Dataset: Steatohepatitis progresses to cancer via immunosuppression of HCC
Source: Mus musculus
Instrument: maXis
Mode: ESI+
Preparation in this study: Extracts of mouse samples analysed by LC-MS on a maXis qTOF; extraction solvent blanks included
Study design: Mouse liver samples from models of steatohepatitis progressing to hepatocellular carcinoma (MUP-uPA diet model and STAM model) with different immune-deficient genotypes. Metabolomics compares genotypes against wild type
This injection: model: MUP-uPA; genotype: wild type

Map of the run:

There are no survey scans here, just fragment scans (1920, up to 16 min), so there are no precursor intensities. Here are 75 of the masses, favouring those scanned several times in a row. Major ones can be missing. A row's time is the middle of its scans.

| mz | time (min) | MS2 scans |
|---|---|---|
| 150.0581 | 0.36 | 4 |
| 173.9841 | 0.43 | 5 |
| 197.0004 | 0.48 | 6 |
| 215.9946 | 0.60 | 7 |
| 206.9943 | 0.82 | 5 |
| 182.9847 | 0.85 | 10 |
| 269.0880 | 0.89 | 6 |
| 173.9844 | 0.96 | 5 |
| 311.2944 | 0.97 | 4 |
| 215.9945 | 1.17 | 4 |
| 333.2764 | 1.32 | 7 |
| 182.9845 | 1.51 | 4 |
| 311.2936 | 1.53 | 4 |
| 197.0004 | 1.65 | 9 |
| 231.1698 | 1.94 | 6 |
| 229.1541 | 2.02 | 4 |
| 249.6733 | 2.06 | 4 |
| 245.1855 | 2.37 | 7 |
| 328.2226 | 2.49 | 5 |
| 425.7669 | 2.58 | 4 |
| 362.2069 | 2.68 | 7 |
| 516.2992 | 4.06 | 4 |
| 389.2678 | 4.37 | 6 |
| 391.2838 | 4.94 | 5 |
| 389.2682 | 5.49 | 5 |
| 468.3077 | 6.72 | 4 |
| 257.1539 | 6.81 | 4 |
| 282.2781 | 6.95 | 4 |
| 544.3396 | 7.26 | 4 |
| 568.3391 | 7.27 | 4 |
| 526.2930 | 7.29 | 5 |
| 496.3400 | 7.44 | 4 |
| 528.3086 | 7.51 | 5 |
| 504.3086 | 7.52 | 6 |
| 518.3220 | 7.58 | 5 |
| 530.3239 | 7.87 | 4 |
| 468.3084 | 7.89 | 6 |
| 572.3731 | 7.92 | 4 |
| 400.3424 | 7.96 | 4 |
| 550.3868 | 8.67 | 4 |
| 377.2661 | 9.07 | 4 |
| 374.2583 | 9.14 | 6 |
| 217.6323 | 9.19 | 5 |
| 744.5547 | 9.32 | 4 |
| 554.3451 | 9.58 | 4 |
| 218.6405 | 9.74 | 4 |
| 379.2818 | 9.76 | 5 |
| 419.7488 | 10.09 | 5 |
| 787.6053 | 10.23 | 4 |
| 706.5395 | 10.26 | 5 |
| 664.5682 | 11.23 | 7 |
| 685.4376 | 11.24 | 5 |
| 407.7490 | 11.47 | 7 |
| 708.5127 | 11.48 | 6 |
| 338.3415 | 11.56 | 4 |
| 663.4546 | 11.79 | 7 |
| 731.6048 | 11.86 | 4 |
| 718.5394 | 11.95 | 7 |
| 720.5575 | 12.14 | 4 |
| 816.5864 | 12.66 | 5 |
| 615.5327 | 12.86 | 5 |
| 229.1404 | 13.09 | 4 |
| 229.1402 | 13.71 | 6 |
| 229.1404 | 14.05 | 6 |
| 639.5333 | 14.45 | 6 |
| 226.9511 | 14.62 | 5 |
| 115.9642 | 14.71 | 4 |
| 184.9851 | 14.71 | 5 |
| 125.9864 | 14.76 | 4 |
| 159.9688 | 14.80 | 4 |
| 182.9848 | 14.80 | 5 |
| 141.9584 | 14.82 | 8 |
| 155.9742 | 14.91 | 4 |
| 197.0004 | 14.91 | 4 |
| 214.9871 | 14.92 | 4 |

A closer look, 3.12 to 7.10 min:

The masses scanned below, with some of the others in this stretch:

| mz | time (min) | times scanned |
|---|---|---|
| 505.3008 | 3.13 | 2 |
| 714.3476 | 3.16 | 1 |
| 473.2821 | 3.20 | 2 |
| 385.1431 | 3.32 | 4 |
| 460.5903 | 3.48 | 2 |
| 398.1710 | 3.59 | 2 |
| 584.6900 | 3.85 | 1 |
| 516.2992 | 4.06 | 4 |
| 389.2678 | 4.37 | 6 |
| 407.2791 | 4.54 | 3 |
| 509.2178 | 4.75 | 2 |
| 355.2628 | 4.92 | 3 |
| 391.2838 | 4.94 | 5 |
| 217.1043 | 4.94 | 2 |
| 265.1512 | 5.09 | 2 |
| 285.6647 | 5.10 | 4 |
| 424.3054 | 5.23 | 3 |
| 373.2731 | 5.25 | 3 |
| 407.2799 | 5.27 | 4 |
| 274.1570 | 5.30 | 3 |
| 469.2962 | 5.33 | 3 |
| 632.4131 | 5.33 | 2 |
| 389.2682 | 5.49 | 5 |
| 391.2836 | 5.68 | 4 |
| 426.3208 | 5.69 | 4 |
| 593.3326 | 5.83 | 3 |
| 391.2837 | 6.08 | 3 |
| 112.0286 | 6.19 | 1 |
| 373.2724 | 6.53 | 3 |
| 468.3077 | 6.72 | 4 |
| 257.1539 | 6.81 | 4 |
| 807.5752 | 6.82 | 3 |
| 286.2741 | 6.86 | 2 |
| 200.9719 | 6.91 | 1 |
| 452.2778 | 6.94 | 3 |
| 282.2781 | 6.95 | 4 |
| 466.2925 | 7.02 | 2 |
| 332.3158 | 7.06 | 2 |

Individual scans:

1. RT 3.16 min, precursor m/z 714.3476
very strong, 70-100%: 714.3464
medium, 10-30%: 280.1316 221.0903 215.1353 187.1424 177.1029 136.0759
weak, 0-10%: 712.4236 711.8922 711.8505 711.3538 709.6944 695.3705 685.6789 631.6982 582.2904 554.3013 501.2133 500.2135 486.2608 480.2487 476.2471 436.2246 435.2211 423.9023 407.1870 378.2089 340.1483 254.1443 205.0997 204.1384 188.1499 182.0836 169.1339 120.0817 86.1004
Level 4: C38H42F3N9O2 | [M+H]+.
Peak assignments:
- 169.1339 C9H17N2O+
- 182.0836 C7H9FN5+
- 188.1499 C7H18N5O+
- 205.0997 C6H11F2N6+
- 714.3464 precursor

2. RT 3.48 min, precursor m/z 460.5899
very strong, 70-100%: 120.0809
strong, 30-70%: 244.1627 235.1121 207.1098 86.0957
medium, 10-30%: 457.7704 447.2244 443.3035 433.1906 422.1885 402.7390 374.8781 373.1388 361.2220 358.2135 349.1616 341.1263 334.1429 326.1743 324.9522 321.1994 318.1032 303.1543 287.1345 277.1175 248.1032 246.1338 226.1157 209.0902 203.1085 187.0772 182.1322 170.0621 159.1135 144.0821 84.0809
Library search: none. Formula: undetermined. Small ions: 120.0809 C8H10N+, 86.0957 C5H12N+, 84.0809 C5H10N+.

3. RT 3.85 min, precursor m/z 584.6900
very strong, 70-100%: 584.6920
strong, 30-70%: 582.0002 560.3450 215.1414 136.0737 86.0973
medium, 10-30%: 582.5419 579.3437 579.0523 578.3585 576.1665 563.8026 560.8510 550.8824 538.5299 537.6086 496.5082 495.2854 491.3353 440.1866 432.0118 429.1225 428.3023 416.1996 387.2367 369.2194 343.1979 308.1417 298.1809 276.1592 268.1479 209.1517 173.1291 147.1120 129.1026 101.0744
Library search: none. Formula: undetermined. Small ions: 147.1120 C6H15N2O2+, 129.1026 C6H13N2O+.

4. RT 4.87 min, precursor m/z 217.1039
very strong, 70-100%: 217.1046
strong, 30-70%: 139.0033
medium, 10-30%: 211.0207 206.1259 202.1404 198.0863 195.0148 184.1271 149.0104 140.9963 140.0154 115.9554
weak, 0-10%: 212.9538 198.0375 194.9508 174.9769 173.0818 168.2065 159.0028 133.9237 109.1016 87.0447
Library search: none. Formula: undetermined.

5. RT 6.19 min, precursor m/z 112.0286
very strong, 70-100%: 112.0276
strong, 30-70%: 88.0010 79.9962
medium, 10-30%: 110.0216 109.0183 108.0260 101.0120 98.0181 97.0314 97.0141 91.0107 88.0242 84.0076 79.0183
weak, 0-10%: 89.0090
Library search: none. Formula: undetermined.

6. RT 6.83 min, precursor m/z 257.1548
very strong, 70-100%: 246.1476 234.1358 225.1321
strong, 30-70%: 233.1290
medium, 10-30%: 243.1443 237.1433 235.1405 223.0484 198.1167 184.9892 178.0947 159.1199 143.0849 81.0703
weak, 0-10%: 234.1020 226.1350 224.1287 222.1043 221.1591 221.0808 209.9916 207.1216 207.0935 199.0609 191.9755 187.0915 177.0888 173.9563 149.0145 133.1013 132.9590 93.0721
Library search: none. Formula: undetermined. Small ions: 143.0849 C11H11+, 133.1013 C10H13+, 81.0703 C6H9+.

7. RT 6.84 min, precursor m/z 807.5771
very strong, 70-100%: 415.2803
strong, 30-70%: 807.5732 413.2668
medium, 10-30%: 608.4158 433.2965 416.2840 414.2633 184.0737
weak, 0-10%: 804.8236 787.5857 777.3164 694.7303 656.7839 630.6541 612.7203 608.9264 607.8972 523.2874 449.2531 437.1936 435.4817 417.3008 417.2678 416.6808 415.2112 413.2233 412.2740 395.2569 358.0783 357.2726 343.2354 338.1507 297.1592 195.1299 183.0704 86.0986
Ion formula probably C48H80NaO8+. Estimated probability 0.57.
Peak assignments:
- 415.2112 C24H31O6+
- 415.2803 C24H40NaO4+
- 417.3008 C26H41O4+
- 433.2965 C26H41O5+
- 807.5732 precursor

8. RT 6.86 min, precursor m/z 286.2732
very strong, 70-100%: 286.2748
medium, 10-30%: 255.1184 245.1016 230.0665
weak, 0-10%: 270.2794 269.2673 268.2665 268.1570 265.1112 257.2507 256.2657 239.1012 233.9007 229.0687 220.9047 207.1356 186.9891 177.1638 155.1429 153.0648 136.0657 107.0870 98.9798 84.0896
Ion formula probably C17H36NO2+.

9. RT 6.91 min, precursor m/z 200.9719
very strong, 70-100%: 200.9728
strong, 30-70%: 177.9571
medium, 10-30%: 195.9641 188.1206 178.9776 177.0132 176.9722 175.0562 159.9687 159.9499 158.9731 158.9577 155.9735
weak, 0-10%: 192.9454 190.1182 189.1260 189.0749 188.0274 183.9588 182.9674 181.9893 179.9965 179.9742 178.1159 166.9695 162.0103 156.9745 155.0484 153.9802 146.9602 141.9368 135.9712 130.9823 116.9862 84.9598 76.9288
Reads as inorganic or metal-containing ion. Estimated probability 0.65.

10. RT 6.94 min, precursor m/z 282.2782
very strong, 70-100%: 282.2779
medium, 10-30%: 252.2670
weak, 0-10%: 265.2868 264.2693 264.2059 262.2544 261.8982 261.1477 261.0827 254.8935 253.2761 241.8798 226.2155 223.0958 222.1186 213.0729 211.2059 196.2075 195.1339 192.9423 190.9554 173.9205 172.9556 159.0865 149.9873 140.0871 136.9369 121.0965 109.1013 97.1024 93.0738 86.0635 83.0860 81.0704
Composition C18H36NO+; not identified further.

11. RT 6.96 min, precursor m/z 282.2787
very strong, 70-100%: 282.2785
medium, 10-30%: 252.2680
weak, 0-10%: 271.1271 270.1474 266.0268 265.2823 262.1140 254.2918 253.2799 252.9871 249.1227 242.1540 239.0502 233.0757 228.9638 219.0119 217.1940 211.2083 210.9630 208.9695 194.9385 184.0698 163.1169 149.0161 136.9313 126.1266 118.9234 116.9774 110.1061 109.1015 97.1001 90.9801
Ion formula probably C18H36NO+.

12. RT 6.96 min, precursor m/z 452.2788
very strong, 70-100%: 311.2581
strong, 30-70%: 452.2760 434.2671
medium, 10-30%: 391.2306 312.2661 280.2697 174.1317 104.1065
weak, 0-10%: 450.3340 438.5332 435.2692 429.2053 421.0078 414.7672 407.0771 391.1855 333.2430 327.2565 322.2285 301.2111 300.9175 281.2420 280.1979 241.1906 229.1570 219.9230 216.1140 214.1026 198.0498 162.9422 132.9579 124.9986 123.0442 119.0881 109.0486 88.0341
A weak lead: LPE 16:1, C21H42NO7P, [M+H]+. This scan alone may not settle the call. Estimated probability 0.68.
Peak assignments:
- 104.1065 C5H14NO+
- 109.0486 C3H9O4+
- 123.0442 C7H7O2+
- 162.9422 C3O6P+
- 311.2581 C19H35O3+
- 434.2671 C21H41NO6P+ (loss of H2O)
- 452.2760 precursor

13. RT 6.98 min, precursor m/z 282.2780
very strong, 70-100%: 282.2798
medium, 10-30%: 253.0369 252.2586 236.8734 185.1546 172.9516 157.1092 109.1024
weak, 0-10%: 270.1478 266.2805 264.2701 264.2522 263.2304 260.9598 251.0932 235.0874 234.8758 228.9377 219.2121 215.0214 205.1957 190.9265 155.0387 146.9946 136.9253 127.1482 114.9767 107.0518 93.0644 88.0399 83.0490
Composition C18H36NO+; not identified further. This scan alone may not settle the call.

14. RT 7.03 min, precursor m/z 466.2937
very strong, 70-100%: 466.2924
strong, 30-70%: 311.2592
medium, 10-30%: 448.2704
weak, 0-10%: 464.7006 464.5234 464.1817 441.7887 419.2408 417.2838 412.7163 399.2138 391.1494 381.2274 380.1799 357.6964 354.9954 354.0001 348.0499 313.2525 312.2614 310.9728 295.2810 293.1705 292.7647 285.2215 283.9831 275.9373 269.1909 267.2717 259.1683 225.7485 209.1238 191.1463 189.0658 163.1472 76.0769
Ion formula probably C22H45NO7P+. This scan alone may not settle the call.

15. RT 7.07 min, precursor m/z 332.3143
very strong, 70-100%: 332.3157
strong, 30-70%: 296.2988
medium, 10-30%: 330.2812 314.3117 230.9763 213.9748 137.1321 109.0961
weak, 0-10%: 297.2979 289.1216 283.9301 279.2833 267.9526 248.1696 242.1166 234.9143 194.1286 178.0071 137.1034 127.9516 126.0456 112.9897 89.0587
Ion formula probably C19H42NO3+. This scan alone may not settle the call.

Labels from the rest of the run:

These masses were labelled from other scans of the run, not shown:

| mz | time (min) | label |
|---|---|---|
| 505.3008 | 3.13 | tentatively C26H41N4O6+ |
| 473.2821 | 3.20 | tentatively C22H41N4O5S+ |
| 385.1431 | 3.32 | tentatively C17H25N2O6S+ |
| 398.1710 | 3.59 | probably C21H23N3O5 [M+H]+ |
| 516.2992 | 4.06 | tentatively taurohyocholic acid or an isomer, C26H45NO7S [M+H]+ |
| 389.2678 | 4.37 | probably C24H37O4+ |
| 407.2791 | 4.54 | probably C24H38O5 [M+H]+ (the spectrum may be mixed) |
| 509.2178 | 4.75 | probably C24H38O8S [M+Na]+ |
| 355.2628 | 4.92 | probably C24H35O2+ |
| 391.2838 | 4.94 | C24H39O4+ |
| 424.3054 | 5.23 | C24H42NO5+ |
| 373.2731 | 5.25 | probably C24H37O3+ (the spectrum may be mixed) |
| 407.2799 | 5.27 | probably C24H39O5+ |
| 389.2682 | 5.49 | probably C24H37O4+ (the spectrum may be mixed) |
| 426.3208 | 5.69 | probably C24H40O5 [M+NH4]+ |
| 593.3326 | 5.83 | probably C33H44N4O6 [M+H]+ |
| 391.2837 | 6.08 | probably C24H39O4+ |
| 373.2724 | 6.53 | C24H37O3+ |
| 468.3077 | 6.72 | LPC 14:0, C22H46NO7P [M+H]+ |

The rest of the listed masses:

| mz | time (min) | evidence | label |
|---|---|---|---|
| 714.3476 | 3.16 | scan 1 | probably C38H42F3N9O2 [M+H]+ |
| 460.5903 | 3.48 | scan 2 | not assigned |
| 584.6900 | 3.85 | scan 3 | not assigned |
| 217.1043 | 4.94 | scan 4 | not assigned |
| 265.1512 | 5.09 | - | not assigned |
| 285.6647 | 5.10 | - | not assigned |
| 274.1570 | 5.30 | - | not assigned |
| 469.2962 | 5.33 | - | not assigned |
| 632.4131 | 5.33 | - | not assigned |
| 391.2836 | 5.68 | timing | probably [M+H-H2O]+ of the molecule that gives 426.3208 (C24H40O5) |
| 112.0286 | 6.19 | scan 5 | not assigned |
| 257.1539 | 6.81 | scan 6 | not assigned |
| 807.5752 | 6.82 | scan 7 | tentatively C48H80NaO8+ |
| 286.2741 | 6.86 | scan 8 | tentatively C17H36NO2+ |
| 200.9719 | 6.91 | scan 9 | probably an inorganic or metal-containing ion |
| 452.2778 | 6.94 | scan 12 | tentatively LPE 16:1, C21H42NO7P [M+H]+ |
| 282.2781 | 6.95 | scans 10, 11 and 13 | probably C18H36NO+ |
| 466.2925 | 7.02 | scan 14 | tentatively C22H45NO7P+ |
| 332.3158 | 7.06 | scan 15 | tentatively C19H42NO3+ |

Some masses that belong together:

- At 5.69 min, 2 masses probably come from one molecule, C24H40O5: 426.3208 [M+NH4]+ and 391.2836 [M+H-H2O]+.